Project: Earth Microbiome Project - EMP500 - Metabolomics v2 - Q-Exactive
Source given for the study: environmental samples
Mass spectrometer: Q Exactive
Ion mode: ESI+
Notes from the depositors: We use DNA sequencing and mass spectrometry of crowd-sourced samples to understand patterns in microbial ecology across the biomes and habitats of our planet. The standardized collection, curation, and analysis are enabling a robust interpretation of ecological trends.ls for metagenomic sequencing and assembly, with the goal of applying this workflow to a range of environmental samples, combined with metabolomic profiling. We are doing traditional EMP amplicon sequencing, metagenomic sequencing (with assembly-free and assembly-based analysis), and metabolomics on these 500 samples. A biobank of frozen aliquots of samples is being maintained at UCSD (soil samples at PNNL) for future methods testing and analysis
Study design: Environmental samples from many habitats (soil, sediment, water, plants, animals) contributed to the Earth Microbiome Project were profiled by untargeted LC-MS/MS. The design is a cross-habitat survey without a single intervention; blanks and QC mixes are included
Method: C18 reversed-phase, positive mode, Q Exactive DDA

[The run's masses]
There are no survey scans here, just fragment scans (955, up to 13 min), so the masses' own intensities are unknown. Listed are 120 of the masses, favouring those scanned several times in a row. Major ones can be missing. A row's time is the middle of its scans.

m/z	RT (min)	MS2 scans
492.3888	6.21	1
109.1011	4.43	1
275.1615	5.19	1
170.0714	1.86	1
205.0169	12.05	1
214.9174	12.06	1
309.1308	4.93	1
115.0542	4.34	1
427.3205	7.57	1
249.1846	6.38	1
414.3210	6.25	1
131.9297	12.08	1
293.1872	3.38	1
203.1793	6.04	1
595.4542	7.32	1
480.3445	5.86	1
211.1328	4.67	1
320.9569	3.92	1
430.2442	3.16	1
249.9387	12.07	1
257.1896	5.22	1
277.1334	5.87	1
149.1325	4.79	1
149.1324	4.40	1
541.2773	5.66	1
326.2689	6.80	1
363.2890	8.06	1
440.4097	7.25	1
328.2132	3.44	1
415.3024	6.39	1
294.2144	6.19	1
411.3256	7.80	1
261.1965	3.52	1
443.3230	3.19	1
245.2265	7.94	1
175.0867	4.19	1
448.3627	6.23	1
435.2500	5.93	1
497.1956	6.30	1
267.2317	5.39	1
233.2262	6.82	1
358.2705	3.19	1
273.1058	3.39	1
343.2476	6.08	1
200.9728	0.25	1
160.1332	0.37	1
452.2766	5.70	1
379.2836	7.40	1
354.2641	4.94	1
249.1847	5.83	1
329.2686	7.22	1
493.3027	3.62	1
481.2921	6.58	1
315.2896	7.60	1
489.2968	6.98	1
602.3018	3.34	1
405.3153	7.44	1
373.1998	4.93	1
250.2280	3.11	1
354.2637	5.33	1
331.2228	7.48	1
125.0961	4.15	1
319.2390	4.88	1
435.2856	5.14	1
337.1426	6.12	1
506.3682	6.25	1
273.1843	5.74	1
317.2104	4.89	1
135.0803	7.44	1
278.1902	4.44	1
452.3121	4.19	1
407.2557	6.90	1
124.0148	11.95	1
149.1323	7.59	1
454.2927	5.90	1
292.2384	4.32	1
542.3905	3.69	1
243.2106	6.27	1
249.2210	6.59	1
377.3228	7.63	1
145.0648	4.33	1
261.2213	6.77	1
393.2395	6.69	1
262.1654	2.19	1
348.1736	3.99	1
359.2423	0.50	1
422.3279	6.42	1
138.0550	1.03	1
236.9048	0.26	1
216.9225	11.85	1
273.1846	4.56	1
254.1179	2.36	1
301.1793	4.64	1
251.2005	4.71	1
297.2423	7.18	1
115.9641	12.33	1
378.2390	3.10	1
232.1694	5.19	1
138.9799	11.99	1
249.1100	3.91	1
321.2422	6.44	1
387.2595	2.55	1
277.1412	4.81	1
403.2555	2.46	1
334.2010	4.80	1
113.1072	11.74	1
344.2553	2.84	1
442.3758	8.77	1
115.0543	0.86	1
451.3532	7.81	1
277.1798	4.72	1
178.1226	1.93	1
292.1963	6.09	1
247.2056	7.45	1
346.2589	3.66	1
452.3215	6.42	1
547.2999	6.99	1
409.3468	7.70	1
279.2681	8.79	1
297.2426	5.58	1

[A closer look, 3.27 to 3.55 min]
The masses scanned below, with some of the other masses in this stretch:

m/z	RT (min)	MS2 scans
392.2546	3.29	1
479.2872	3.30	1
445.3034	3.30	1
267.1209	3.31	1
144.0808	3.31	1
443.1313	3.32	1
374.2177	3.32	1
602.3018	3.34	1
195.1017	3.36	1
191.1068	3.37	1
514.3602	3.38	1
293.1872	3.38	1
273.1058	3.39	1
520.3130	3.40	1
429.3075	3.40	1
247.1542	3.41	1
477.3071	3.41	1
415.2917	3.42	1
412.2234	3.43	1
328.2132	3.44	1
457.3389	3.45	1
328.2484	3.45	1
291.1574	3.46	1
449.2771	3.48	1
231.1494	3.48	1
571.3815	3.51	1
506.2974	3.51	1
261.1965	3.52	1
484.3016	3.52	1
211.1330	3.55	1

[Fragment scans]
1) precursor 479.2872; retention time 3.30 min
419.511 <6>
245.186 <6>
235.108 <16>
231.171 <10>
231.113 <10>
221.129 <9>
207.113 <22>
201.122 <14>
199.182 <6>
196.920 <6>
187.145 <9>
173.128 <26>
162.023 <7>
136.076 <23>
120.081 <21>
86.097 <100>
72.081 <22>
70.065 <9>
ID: C24H39N4O6+; most likely C24H38N4O6 as [M+H]+. No structure assigned.
Peak assignments:
  245.186: C12H25N2O3+
  235.108: C12H15N2O3+
  231.171: C11H23N2O3+
  231.113: C13H15N2O2+
  221.129: C12H17N2O2+
  207.113: C11H15N2O2+
  187.145: C9H19N2O2+
  173.128: C8H17N2O2+
  136.076: C8H10NO+
  120.081: C8H10N+
  86.097: C5H12N+
  72.081: C4H10N+
  70.065: C4H8N+

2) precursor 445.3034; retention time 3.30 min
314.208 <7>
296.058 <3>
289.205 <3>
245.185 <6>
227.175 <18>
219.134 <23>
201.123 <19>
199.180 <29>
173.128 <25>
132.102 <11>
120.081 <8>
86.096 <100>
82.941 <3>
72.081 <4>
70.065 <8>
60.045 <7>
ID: C21H41N4O6+; most likely C21H40N4O6 as [M+H]+. No structure assigned.
Peak assignments:
  314.208: C15H28N3O4+
  227.175: C12H23N2O2+
  219.134: C9H19N2O4+
  201.123: C9H17N2O3+
  199.180: C11H23N2O+
  173.128: C8H17N2O2+
  132.102: C6H14NO2+
  120.081: C8H10N+
  86.096: C5H12N+
  72.081: C4H10N+
  70.065: C4H8N+
  60.045: C2H6NO+

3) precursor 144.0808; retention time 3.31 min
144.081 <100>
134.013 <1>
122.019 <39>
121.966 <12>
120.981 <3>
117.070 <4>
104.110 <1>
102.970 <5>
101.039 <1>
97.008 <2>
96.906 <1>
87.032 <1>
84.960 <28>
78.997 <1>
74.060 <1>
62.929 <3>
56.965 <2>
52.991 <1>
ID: Ion formula C10H10N+; adduct and structure open. This ion alone may not settle the call.

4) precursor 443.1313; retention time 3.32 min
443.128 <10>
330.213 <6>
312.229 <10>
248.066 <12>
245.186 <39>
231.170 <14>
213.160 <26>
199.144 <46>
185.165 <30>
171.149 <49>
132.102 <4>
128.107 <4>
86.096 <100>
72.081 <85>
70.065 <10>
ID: Low-mass fragments fit 171.149 C9H19N2O+, 86.096 C5H12N+, 72.081 C4H10N+, 70.065 C4H8N+. Often a marker: 86.096 (leucine or isoleucine immonium); isomers are possible.

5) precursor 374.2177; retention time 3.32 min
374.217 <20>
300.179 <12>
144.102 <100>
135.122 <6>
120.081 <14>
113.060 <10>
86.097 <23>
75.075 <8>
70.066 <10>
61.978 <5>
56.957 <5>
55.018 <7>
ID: Tentative formulas, best first: C18H32NO7+ 0.64. If C18H32NO7+: assigned product ions: 113.060 C6H9O2+, 55.018 C3H3O+.

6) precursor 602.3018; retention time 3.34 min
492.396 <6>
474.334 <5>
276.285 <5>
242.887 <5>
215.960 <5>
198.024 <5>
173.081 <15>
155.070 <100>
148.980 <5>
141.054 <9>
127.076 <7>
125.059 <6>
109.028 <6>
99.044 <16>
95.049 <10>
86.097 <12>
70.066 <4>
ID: C25H48NO15+; most likely C25H44O15 as [M+NH4]+. No structure assigned.
Peak assignments:
  198.024: C4H8NO8+
  173.081: C8H13O4+
  155.070: C8H11O3+
  141.054: C7H9O3+
  127.076: C7H11O2+
  125.059: C7H9O2+
  109.028: C6H5O2+
  99.044: C5H7O2+
  95.049: C6H7O+

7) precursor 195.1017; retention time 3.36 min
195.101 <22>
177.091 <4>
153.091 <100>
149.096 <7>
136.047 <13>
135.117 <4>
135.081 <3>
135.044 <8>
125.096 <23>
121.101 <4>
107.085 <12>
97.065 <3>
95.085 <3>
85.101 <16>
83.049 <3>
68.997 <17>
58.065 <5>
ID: Ion formula C11H15O3+; adduct and structure open.
Peak assignments:
  195.101: C11H15O3+ precursor
  177.091: C11H13O2+ loss of H2O
  153.091: C9H13O2+ loss of C2H2O
  149.096: C10H13O+ loss of CH2O2
  135.044: C8H7O2+ loss of C3H8O
  125.096: C8H13O+ loss of C3H2O2
  121.101: C9H13+ loss of C2H2O3
  107.085: C8H11+ loss of C3H4O3
  68.997: C3HO2+

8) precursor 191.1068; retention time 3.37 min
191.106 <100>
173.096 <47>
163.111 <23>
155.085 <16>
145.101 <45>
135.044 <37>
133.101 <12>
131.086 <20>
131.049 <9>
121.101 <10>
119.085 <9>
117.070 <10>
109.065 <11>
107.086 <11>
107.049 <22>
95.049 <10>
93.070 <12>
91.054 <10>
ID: Ion formula C12H15O2+; adduct and structure open.
Ranked candidates:
  CCC=Cc1oc(O)c2c1CCC=C2 as [M+H]+: 9%
  O=C1CC2CCC(=O)C2CC=CCCO1 as [M+H-H2O]+: 5%
  O=C(O)CCCCCCC1=CC=CC1=O as [M+H-H2O]+ (in silico): 4%
  something else: 82%
Peak assignments:
  191.106: C12H15O2+ precursor
  173.096: C12H13O+ loss of H2O
  163.111: C11H15O+ loss of CO
  155.085: C12H11+ loss of 2 H2O
  145.101: C11H13+ loss of CH2O2
  135.044: C8H7O2+ loss of C4H8
  133.101: C10H13+ loss of C2H2O2
  131.086: C10H11+ loss of C2H4O2
  131.049: C9H7O+ loss of C3H8O
  121.101: C9H13+ loss of C3H2O2
  119.085: C9H11+ loss of C3H4O2
  117.070: C9H9+ loss of C3H6O2
  109.065: C7H9O+ loss of C5H6O
  107.086: C8H11+ loss of C4H4O2
  107.049: C7H7O+ loss of C5H8O
  95.049: C6H7O+ loss of C6H8O
  93.070: C7H9+ loss of C5H6O2
  91.054: C7H7+

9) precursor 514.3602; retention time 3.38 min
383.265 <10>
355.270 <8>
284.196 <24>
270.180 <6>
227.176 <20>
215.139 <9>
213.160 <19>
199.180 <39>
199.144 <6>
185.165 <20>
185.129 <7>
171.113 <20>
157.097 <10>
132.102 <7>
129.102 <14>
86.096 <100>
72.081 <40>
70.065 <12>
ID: C25H48N5O6+; most likely C25H47N5O6 as [M+H]+. No structure assigned.
Peak assignments:
  383.265: C19H35N4O4+
  355.270: C18H35N4O3+
  284.196: C14H26N3O3+
  227.176: C12H23N2O2+
  215.139: C10H19N2O3+
  213.160: C11H21N2O2+
  199.180: C11H23N2O+
  199.144: C10H19N2O2+
  185.165: C10H21N2O+
  185.129: C9H17N2O2+
  171.113: C8H15N2O2+
  157.097: C7H13N2O2+
  132.102: C6H14NO2+
  129.102: C6H13N2O+
  86.096: C5H12N+
  72.081: C4H10N+
  70.065: C4H8N+

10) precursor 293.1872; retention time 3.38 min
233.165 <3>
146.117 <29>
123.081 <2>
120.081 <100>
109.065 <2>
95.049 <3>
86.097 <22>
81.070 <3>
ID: C16H25N2O3+; most likely C16H24N2O3 as [M+H]+. No structure assigned. Class: Carboxylic acids and derivatives.
Ranked candidates for C16H24N2O3 [M+H]+:
  COC(=O)C(CC(C)C)NC(=O)C(N)Cc1ccccc1: 46%
  COC(=O)C(Cc1ccccc1)NC(=O)C(N)CC(C)C: 7%
  CCC(C)C(NC(=O)C(N)Cc1ccccc1)C(=O)OC (in silico): 3%
  something else: 44%
Peak assignments:
  146.117: C7H16NO2+
  120.081: C8H10N+
  86.097: C5H12N+

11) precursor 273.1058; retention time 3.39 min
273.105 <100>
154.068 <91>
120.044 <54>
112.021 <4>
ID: C15H17N2OS+; most likely C15H16N2OS as [M+H]+. No structure assigned.
Ranked candidates for C15H16N2OS [M+H]+:
  Nc1ccccc1C(=O)N1CCCCc2sccc21: 16%
  (2-aminophenyl)-(2-thiophen-3-ylpyrrolidin-1-yl)methanone, Nc1ccccc1C(=O)N1CCCC1c1ccsc1: 9%
  (2-aminophenyl)-(2-thiophen-2-ylpyrrolidin-1-yl)methanone, Nc1ccccc1C(=O)N1CCCC1c1cccs1: 3%
  something else: 72%
Peak assignments:
  273.105: C15H17N2OS+ precursor
  154.068: C8H12NS+
  120.044: C7H6NO+
  112.021: C5H6NS+

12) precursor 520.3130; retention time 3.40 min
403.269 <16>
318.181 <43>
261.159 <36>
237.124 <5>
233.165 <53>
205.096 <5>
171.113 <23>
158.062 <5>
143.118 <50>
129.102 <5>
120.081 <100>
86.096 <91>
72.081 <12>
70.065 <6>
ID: C26H42N5O6+; most likely C26H41N5O6 as [M+H]+. No structure assigned. Class: Polypeptides.
Peak assignments:
  403.269: C22H35N4O3+
  318.181: C17H24N3O3+
  261.159: C15H21N2O2+
  237.124: C12H17N2O3+
  233.165: C14H21N2O+
  171.113: C8H15N2O2+
  143.118: C7H15N2O+
  129.102: C6H13N2O+
  120.081: C8H10N+
  86.096: C5H12N+
  72.081: C4H10N+
  70.065: C4H8N+

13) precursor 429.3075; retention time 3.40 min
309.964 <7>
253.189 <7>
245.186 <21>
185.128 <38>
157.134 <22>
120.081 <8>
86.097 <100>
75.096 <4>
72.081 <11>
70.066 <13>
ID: C21H41N4O5+; most likely C21H40N4O5 as [M+H]+. No structure assigned. Class: Polypeptides.
Peak assignments:
  245.186: C12H25N2O3+
  185.128: C9H17N2O2+
  157.134: C8H17N2O+
  120.081: C8H10N+
  86.097: C5H12N+
  72.081: C4H10N+
  70.066: C4H8N+

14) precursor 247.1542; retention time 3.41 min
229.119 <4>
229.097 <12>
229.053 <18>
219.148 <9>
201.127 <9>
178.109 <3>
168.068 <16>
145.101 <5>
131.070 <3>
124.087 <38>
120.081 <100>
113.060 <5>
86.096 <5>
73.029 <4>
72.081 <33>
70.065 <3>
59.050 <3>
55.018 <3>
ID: Low-mass fragments fit 124.087 C6H10N3+, 120.081 C8H10N+, 86.096 C5H12N+, 72.081 C4H10N+. Often a marker: 120.081 (phenylalanine immonium); isomers are possible.

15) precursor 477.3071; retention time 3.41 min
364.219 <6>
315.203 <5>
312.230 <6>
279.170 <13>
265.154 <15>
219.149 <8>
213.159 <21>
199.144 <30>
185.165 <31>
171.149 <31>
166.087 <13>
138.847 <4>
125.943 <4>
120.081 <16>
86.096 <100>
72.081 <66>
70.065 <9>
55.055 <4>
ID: C25H41N4O5+; most likely C25H40N4O5 as [M+H]+. No structure assigned.
Ranked candidates for C25H40N4O5 [M+H]+:
  CC(C)CC(NC(=O)C(NC(=O)C(N)C(C)C)C(C)C)C(=O)NC(Cc1ccccc1)C(=O)O (in silico): 17%
  something else: 83%
Peak assignments:
  315.203: C14H27N4O4+
  279.170: C15H23N2O3+
  265.154: C14H21N2O3+
  219.149: C13H19N2O+
  213.159: C11H21N2O2+
  199.144: C10H19N2O2+
  185.165: C10H21N2O+
  171.149: C9H19N2O+
  166.087: C9H12NO2+
  120.081: C8H10N+
  86.096: C5H12N+
  72.081: C4H10N+
  70.065: C4H8N+

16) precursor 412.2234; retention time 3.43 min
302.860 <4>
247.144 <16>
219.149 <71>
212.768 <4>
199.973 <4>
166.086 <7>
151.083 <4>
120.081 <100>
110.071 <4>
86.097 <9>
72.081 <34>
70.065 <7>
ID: C23H30N3O4+; most likely C23H29N3O4 as [M+H]+. No structure assigned.
Peak assignments:
  247.144: C14H19N2O2+
  219.149: C13H19N2O+
  166.086: C9H12NO2+
  120.081: C8H10N+
  110.071: C5H8N3+
  86.097: C5H12N+
  72.081: C4H10N+
  70.065: C4H8N+

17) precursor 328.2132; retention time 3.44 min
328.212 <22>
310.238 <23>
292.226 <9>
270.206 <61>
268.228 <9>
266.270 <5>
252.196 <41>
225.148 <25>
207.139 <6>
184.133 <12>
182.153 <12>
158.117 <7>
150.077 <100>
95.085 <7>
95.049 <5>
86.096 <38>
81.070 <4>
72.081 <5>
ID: Low-mass fragments fit 158.117 C8H16NO2+, 150.077 C6H8N5+, 95.085 C7H11+, 86.096 C5H12N+. Often a marker: 86.096 (leucine or isoleucine immonium); isomers are possible.

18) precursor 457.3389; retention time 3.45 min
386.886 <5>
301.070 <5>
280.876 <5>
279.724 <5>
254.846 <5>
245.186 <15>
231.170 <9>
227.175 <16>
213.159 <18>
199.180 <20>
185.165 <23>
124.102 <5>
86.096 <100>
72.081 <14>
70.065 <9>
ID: C23H45N4O5+; most likely C23H44N4O5 as [M+H]+. No structure assigned.
Peak assignments:
  245.186: C12H25N2O3+
  231.170: C11H23N2O3+
  227.175: C12H23N2O2+
  213.159: C11H21N2O2+
  199.180: C11H23N2O+
  185.165: C10H21N2O+
  86.096: C5H12N+
  72.081: C4H10N+
  70.065: C4H8N+

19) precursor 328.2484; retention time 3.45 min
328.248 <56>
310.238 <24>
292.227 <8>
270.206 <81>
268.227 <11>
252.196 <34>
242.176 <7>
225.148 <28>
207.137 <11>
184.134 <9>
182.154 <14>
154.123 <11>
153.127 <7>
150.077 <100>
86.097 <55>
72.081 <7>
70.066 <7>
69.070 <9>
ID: Ion formula C18H34NO4+; adduct and structure open. This scan alone may not settle the call.
Peak assignments:
  328.248: C18H34NO4+ precursor
  310.238: C18H32NO3+ loss of H2O
  292.227: C18H30NO2+ loss of 2 H2O
  270.206: C15H28NO3+ loss of C3H6O
  268.227: C16H30NO2+ loss of C2H4O2
  252.196: C15H26NO2+ loss of C3H8O2
  242.176: C13H24NO3+ loss of C5H10O
  225.148: C13H21O3+
  184.134: C10H18NO2+
  182.154: C11H20NO+
  154.123: C9H16NO+
  153.127: C10H17O+
  86.097: C5H12N+
  72.081: C4H10N+
  70.066: C4H8N+
  69.070: C5H9+

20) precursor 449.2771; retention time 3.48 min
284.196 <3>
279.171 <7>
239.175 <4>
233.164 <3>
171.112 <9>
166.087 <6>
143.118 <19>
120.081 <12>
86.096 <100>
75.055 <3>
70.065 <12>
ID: C23H37N4O5+; most likely C23H36N4O5 as [M+H]+. No structure assigned. Class: Polypeptides.
Peak assignments:
  279.171: C15H23N2O3+
  171.112: C8H15N2O2+
  166.087: C9H12NO2+
  143.118: C7H15N2O+
  120.081: C8H10N+
  86.096: C5H12N+
  70.065: C4H8N+

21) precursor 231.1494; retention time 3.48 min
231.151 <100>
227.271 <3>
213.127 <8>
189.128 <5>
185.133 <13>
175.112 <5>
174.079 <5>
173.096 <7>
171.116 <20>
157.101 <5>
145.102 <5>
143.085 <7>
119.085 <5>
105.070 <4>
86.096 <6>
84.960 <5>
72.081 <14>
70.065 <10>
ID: Tentative formulas, best first: C14H19N2O+ 0.86. Top candidate: [M+H]+ of C14H18N2O. If C14H19N2O+: assigned ions: 189.128 C13H17O+, 175.112 C12H15O+, 173.096 C12H13O+, 171.116 C13H15+, 157.101 C12H13+, 145.102 C11H13+, 143.085 C11H11+, 119.085 C9H11+, 105.070 C8H9+, 86.096 C5H12N+, 72.081 C4H10N+, 70.065 C4H8N+.

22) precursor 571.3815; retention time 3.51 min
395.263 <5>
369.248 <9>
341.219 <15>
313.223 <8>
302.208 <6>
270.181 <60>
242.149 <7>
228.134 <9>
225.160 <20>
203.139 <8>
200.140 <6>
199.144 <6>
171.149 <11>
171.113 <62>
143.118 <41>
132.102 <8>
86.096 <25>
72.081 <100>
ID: C27H51N6O7+; most likely C27H50N6O7 as [M+H]+. No structure assigned. Class: Polypeptides.
Peak assignments:
  341.219: C16H29N4O4+
  313.223: C15H29N4O3+
  302.208: C14H28N3O4+
  270.181: C13H24N3O3+
  242.149: C11H20N3O3+
  228.134: C10H18N3O3+
  225.160: C12H21N2O2+
  203.139: C9H19N2O3+
  200.140: C9H18N3O2+
  199.144: C10H19N2O2+
  171.149: C9H19N2O+
  171.113: C8H15N2O2+
  143.118: C7H15N2O+
  132.102: C6H14NO2+
  86.096: C5H12N+
  72.081: C4H10N+

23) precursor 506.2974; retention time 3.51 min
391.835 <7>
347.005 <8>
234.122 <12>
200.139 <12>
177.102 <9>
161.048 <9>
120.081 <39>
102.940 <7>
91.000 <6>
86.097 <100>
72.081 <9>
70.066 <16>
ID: Low-mass fragments fit 120.081 C8H10N+, 86.097 C5H12N+, 72.081 C4H10N+, 70.066 C4H8N+. Often a marker: 120.081 (phenylalanine immonium), 86.097 (leucine or isoleucine immonium), 70.066 (proline immonium); isomers are possible.

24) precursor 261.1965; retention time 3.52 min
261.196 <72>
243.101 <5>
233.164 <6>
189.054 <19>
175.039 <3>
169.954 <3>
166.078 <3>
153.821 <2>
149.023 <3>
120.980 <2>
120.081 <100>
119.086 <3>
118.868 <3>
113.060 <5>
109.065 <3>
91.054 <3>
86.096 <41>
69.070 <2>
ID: Best ion formula, uncertain: C16H25N2O+.
Peak assignments:
  261.196: C16H25N2O+ precursor
  233.164: C14H21N2O+ loss of C2H4
  120.081: C8H10N+
  86.096: C5H12N+

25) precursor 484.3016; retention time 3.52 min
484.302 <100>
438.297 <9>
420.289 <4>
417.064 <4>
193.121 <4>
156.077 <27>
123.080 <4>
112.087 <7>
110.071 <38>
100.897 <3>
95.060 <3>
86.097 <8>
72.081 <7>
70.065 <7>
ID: C24H42N3O7+; most likely C24H41N3O7 as [M+H]+. No structure assigned. Class: Carboxylic acids and derivatives. This scan alone may not settle the call.
Peak assignments:
  484.302: C24H42N3O7+ precursor
  438.297: C23H40N3O5+ loss of CH2O2
  193.121: C12H17O2+
  156.077: C6H10N3O2+
  123.080: C8H11O+
  112.087: C5H10N3+
  110.071: C5H8N3+
  95.060: C5H7N2+
  86.097: C5H12N+
  72.081: C4H10N+
  70.065: C4H8N+

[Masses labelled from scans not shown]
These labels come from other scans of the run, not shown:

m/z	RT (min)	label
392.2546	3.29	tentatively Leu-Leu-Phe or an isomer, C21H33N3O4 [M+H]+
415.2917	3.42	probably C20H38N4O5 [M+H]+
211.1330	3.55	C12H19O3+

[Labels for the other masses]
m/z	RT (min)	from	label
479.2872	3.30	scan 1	probably C24H38N4O6 [M+H]+
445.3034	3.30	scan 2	probably C21H40N4O6 [M+H]+
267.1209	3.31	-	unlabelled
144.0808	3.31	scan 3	probably C10H10N+
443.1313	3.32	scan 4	unlabelled
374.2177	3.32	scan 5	unlabelled
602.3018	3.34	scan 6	probably C25H44O15 [M+NH4]+
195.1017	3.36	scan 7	C11H15O3+
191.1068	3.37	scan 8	C12H15O2+
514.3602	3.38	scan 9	probably C25H47N5O6 [M+H]+
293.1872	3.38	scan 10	probably C16H24N2O3 [M+H]+
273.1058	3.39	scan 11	probably C15H16N2OS [M+H]+
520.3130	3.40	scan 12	probably C26H41N5O6 [M+H]+
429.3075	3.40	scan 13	probably C21H40N4O5 [M+H]+
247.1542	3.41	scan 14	unlabelled
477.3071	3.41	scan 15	probably C25H40N4O5 [M+H]+
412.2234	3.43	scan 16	probably C23H29N3O4 [M+H]+
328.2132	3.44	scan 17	unlabelled
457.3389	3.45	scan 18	probably C23H44N4O5 [M+H]+
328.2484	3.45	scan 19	probably C18H34NO4+
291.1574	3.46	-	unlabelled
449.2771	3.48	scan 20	probably C23H36N4O5 [M+H]+
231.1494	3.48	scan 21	unlabelled
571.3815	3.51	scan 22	probably C27H50N6O7 [M+H]+
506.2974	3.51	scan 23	unlabelled
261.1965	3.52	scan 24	tentatively C16H25N2O+
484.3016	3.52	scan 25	probably C24H41N3O7 [M+H]+